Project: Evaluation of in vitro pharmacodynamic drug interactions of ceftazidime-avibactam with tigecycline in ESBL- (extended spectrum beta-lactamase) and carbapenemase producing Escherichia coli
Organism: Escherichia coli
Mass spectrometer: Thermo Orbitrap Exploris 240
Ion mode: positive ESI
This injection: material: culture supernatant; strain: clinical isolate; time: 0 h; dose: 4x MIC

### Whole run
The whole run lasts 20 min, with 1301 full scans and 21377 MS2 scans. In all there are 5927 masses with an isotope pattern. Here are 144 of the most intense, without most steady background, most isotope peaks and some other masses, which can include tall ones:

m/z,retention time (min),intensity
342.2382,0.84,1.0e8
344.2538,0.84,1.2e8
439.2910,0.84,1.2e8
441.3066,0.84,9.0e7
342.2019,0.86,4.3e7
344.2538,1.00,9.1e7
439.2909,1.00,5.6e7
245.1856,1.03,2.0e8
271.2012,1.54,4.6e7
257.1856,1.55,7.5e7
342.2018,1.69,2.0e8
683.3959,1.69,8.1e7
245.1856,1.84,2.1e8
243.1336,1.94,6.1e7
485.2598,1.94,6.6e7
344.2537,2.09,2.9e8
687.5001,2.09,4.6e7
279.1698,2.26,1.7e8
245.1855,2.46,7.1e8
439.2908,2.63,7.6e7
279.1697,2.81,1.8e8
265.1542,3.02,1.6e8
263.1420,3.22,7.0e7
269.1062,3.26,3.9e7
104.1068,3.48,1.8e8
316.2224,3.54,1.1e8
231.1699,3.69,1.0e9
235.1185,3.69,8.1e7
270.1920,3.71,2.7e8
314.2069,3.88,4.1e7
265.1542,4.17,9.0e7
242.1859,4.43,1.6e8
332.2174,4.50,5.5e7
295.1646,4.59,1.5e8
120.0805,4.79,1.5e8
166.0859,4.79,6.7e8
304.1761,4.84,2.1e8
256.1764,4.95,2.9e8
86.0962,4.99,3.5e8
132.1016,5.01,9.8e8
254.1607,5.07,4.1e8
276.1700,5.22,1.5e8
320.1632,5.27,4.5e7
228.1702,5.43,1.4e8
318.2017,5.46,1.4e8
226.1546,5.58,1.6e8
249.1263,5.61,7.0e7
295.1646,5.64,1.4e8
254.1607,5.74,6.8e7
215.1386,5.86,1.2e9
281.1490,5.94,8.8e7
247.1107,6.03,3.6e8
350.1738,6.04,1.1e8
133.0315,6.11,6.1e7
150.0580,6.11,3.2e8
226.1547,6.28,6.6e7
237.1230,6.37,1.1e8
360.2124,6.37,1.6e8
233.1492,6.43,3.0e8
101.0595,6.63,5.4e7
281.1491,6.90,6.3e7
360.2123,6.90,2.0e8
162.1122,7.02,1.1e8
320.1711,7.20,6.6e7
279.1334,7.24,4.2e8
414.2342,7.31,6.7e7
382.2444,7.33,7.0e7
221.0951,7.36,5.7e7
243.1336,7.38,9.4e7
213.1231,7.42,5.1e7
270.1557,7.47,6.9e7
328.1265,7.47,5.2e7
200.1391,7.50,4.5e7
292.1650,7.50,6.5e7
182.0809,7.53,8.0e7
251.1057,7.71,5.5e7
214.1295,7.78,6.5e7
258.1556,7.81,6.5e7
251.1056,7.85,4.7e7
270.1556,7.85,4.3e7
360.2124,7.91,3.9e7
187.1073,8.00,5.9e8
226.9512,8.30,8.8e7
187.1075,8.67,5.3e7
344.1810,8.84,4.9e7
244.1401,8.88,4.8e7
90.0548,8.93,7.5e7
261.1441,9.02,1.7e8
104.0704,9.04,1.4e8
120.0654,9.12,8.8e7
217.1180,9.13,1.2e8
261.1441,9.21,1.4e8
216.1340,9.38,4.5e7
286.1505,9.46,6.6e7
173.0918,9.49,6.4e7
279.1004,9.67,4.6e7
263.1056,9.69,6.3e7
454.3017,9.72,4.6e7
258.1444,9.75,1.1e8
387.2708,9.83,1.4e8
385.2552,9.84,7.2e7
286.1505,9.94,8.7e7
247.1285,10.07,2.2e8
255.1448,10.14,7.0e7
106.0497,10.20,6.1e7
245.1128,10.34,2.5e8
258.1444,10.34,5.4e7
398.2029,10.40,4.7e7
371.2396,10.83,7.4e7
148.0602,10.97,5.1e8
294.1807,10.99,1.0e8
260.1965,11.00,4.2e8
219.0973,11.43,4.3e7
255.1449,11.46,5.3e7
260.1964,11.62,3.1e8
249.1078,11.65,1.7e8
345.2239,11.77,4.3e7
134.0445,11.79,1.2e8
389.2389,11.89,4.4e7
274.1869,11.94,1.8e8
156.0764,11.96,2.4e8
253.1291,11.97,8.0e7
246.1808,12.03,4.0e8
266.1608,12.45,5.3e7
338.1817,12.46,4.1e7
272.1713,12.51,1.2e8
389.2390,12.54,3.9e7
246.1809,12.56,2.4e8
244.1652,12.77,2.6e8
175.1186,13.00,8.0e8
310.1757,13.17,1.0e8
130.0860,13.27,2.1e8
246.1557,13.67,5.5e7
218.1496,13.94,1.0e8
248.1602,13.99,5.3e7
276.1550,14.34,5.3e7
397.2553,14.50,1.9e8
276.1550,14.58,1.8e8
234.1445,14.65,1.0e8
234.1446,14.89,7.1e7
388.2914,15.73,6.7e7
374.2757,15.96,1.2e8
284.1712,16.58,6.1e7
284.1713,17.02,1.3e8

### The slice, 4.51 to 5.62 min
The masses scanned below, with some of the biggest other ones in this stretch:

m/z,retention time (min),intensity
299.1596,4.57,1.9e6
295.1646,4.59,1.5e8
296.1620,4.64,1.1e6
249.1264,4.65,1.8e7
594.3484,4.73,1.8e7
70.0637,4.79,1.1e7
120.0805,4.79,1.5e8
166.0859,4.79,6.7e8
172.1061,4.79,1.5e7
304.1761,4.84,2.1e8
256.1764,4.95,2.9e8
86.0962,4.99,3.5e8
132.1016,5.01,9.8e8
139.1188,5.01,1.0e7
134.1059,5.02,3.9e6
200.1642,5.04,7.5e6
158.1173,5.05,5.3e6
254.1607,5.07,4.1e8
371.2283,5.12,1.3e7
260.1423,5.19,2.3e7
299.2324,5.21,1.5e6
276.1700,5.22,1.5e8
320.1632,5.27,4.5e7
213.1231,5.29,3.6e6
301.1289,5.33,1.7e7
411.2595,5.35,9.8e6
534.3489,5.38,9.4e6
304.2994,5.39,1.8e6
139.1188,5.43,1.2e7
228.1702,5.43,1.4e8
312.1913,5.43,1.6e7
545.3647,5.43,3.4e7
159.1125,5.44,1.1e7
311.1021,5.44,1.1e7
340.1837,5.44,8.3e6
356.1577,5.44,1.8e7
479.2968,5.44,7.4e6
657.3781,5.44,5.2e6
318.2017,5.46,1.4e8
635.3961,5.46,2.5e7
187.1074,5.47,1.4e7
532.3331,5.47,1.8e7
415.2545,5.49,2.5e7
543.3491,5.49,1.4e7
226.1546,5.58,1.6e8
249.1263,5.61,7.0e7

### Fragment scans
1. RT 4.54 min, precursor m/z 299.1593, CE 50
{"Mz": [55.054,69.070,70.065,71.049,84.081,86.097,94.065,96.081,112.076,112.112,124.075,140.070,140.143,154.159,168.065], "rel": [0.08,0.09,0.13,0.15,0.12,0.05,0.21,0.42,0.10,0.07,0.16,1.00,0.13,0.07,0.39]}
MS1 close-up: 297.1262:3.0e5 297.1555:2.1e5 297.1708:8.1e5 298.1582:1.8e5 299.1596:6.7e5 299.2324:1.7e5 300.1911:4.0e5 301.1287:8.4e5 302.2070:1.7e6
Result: Mass differences fit C8H13NO5 to 96.081. Assigned ions: 168.065 C8H10NO3+, 140.070 C7H10NO2+, 124.075 C7H10NO+, 96.081 C6H10N+, 94.065 C6H8N+, 71.049 C4H7O+. Likely formula C14H22N2O5 ([M+H]+, ion C14H23N2O5+). (p = 0.74)

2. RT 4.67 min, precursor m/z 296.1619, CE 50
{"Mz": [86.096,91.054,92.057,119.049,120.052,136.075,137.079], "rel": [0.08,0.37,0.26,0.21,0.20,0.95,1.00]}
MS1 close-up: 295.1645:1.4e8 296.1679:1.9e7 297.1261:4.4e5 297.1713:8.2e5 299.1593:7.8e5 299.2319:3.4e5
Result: Fragments with one fitting formula: 136.075 C8H10NO+, 91.054 C7H7+, 86.096 C5H12N+. The spectrum may be mixed.

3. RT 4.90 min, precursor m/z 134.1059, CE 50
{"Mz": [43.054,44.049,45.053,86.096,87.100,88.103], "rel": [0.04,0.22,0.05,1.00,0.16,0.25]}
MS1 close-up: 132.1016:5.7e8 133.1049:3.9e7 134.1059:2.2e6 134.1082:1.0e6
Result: Fragments with one fitting formula: 86.096 C5H12N+.

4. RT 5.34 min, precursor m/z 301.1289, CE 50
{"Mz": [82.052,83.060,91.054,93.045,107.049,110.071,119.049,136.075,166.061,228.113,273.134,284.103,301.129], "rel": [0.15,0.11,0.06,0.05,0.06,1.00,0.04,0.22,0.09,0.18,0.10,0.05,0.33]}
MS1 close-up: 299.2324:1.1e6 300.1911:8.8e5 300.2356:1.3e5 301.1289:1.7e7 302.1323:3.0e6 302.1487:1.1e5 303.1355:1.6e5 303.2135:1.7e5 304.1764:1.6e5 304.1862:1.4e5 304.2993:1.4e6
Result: Peaks explained: 273.134 C14H17N4O2+, 228.113 C13H14N3O+, 166.061 C7H8N3O2+, 136.075 C8H10NO+, 110.071 C5H8N3+, 83.060 C4H7N2+. Likely formula C15H16N4O3 ([M+H]+, ion C15H17N4O3+). (p = 0.93).
Structure candidates, most likely first:
  0.19 O=C1NC(Cc2cnc[nH]2)C(=O)NC1Cc1ccc(O)cc1 as [M+H]+ (in silico)
  0.05 YH dipeptide, NC(Cc1ccc(O)cc1)C(=O)NC(Cc1cnc[nH]1)C(=O)O as [M+H-H2O]+
  0.76 none of these

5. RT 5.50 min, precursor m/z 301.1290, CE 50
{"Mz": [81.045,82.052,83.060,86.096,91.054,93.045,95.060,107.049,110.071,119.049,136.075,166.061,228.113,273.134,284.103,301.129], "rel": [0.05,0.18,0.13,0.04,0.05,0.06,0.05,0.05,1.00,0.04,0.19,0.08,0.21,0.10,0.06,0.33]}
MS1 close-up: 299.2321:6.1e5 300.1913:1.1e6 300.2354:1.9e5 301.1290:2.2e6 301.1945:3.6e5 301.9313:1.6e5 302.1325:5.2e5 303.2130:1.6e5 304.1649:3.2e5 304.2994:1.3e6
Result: Assigned ions: 228.113 C13H14N3O+, 110.071 C5H8N3+. Likely formula C15H16N4O3 ([M+H]+, ion C15H17N4O3+). (p = 0.92). Likely class: Carboxylic acids and derivatives.
Structure candidates, most likely first:
  0.19 O=C1NC(Cc2cnc[nH]2)C(=O)NC1Cc1ccc(O)cc1 as [M+H]+ (in silico)
  0.05 YH dipeptide, NC(Cc1ccc(O)cc1)C(=O)NC(Cc1cnc[nH]1)C(=O)O as [M+H-H2O]+
  0.76 none of these

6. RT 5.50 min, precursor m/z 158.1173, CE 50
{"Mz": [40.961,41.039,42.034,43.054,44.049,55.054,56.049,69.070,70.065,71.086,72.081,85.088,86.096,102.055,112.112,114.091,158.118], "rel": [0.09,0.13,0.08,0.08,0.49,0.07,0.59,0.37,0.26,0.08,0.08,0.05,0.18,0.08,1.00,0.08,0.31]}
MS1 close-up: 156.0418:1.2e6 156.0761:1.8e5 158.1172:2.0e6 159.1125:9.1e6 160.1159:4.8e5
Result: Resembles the [M+H]+ spectrum of Azepane-2-carboxylic acid (O=C(O)C1CCCCCN1, m/z 144.1019); the precursor differs by +CH2. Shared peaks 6, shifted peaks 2. That gives C8H15NO2 ([M+H]+). Likely change: one more CH2 (methylated form or homolog). The link is tentative.

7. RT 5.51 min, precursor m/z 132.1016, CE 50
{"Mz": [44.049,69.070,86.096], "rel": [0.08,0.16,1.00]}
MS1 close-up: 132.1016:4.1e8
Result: Fragment formulas: 86.096 C5H12N+, 69.070 C5H9+. Composition C6H14NO2+; not identified further. Possibly formed in the source. (p = 1.00)

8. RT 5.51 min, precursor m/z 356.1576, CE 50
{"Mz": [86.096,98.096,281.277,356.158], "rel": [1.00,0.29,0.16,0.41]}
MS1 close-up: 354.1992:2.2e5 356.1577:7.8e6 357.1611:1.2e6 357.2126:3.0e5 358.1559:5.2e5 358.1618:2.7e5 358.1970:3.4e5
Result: Likely formula C14H27N3O5 ([M+K]+, ion C14H27KN3O5+). This ion alone may not settle the call. (p = 0.90)

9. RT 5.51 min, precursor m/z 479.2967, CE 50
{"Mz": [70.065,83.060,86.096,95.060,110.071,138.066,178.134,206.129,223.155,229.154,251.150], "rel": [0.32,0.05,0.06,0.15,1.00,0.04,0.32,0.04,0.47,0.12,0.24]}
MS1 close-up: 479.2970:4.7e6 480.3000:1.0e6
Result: Peaks explained: 223.155 C11H19N4O+, 178.134 C10H16N3+, 110.071 C5H8N3+, 70.065 C4H8N+. Composition C23H39N6O5+; not identified further. (p = 1.00)

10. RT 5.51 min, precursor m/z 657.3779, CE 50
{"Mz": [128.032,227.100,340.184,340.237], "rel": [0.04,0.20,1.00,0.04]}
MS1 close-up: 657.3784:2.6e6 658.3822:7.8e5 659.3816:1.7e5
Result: Comes out with scan 8, and the two masses fit one molecule, C14H27N3O5, as [M+K]+ there and [2M+Na]+ here. The ion is then C28H54N6NaO10+.

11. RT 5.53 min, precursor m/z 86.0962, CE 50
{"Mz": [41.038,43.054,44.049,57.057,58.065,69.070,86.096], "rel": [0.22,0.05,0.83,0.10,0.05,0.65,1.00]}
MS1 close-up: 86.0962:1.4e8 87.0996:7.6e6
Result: Appears at about the same time as scan 7, which has this ion among its fragments, so it may be a piece broken off in the ion source. Going by this scan only: Assigned product ions: 69.070 C5H9+, 44.049 C2H6N+, 41.038 C3H5+. Composition C5H12N+; not identified further. Possibly formed in the source. (p = 1.00)

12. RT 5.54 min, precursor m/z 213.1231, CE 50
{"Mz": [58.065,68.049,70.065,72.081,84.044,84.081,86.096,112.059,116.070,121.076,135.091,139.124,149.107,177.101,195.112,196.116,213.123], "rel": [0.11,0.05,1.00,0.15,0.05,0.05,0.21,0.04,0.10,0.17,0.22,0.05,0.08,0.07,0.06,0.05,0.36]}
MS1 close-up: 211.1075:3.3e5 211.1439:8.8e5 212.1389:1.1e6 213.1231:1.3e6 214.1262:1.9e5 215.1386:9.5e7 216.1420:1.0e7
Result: Peaks explained: 135.091 C8H11N2+, 86.096 C5H12N+, 70.065 C4H8N+. Composition C10H17N2O3+; not identified further. Possibly formed in the source. (p = 1.00)

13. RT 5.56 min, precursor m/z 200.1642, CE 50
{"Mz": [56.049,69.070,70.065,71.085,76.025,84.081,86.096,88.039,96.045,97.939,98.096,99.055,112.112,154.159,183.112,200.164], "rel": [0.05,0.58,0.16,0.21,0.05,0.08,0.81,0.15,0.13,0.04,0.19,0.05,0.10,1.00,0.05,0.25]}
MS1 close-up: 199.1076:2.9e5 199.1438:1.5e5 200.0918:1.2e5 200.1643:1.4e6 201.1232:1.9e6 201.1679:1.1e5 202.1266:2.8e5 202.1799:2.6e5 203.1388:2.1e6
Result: Peaks explained: 154.159 C10H20N+, 86.096 C5H12N+, 69.070 C5H9+. Likely formula C11H21NO2 ([M+H]+, ion C11H22NO2+). (p = 0.74)

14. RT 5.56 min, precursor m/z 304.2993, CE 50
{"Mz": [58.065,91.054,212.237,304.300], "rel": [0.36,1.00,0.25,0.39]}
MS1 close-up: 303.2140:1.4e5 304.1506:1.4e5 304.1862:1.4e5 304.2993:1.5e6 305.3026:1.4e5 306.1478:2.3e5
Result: Peaks explained: 212.237 C14H30N+, 91.054 C7H7+, 58.065 C3H8N+. Composition C21H38N+; not identified further. (p = 1.00)

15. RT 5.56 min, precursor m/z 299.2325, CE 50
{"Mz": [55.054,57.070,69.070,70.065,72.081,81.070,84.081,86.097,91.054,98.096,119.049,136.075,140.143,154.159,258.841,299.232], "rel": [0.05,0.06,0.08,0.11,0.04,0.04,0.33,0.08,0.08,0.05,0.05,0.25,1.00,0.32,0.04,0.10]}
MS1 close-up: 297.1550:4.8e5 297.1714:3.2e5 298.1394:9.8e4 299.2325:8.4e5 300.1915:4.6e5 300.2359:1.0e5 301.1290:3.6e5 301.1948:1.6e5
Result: Assigned product ions: 140.143 C9H18N+, 84.081 C5H10N+. Likely formula C16H30N2O3 ([M+H]+, ion C16H31N2O3+). (p = 0.94).
Structure candidates for C16H30N2O3 [M+H]+, most likely first:
  0.07 CC(C)CC(NC(=O)C(C(C)C)N1CCCCC1)C(=O)O
  0.07 CCC(C)C(NC(=O)C(C(C)C)N1CCCCC1)C(=O)O (in silico)
  0.86 none of these

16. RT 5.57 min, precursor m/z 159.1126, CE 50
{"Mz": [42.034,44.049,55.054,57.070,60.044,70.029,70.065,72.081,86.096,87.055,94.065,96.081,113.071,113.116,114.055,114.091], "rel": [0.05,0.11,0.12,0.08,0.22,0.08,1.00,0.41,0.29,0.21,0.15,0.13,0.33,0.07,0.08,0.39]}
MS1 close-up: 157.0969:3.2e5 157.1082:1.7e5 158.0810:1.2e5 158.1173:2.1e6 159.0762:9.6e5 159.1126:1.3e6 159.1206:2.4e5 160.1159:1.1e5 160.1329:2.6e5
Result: Fragment formulas: 114.091 C6H12NO+, 113.071 C5H9N2O+, 72.081 C4H10N+, 70.065 C4H8N+. Composition C7H15N2O2+; not identified further. (p = 1.00)

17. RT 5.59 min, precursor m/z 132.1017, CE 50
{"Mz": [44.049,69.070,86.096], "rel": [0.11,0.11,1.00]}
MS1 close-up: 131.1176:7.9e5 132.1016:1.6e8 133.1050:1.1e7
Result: Neutral losses: CH2O2 (formic acid (or H2O + CO)) to 86.096, C4H8O2 (C4H8O2) to 44.049. Marker ions: 86.096 leucine/isoleucine immonium. C6H13NO2, [M+H]+: Leucine or an isomer (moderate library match). OC(=O)C(N)CC(C)C Could also be Norleucine (CCCCC(N)C(=O)O).

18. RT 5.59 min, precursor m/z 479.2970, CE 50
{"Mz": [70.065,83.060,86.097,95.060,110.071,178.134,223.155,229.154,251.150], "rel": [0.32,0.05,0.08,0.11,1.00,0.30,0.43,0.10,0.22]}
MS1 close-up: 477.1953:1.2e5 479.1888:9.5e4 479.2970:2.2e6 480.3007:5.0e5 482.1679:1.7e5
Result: Assigned product ions: 223.155 C11H19N4O+, 110.071 C5H8N3+, 70.065 C4H8N+. Composition C23H39N6O5+; not identified further. (p = 1.00)

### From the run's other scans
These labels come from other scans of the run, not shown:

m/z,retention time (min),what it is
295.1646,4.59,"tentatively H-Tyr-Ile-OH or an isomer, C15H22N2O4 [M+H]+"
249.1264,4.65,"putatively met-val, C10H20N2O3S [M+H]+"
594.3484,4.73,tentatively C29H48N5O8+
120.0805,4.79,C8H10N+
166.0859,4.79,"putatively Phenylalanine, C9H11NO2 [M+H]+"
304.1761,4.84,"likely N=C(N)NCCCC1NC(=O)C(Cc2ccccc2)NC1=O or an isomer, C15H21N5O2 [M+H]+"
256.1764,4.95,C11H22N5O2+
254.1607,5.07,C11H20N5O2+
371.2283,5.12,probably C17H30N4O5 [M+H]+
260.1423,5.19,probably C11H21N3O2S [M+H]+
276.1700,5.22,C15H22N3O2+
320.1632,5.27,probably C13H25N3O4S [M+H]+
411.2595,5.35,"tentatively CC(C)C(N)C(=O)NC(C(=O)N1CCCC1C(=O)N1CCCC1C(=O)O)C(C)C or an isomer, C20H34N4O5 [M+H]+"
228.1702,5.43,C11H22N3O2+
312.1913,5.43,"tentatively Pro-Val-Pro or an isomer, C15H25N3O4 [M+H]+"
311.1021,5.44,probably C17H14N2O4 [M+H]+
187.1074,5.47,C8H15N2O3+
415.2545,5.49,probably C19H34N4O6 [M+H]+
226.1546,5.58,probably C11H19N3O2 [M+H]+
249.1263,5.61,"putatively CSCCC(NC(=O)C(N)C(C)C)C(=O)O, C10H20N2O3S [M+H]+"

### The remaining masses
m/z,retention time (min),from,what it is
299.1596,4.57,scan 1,probably C14H22N2O5 [M+H]+
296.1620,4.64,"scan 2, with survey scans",probably an isotope peak of 295.1646
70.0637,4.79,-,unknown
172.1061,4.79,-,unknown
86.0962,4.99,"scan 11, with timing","C5H12N+, probably an in-source fragment of the molecule that gives 132.1016 (tentatively Leucine or an isomer)"
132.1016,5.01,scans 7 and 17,"tentatively Leucine or an isomer, C6H13NO2 [M+H]+"
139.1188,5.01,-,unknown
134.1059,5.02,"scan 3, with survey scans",probably an isotope peak of 132.1016
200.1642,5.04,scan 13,probably C11H21NO2 [M+H]+
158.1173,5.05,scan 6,probably C8H15NO2 [M+H]+
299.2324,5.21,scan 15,probably C16H30N2O3 [M+H]+
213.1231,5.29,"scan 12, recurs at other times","C10H17N2O3+ (perhaps background, or a peak's tail)"
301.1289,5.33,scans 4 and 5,probably C15H16N4O3 [M+H]+
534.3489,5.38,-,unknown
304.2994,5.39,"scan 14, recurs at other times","C21H38N+ (perhaps background, or a peak's tail)"
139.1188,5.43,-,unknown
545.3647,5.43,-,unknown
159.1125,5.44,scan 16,C7H15N2O2+
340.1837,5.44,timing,probably [M+Na]+ of the molecule that gives 356.1577 (C14H27N3O5)
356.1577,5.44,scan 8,probably C14H27N3O5 [M+K]+
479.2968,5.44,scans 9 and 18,C23H39N6O5+
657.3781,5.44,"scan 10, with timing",probably [2M+Na]+ of the molecule that gives 356.1577 (C14H27N3O5)
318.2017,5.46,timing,probably [M+H]+ of the molecule that gives 356.1577 (C14H27N3O5)
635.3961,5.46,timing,probably [2M+H]+ of the molecule that gives 356.1577 (C14H27N3O5)
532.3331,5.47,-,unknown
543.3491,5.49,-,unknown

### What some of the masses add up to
- At 5.01 min, 2 masses probably come from one molecule, tentatively Leucine or an isomer (C6H13NO2): 132.1016 [M+H]+ and 86.0962 fragment.
- At 5.44 min, 5 masses probably come from one molecule, C14H27N3O5: 356.1577 [M+K]+, 318.2017 [M+H]+, 340.1837 [M+Na]+, 635.3961 [2M+H]+ and 657.3781 [2M+Na]+.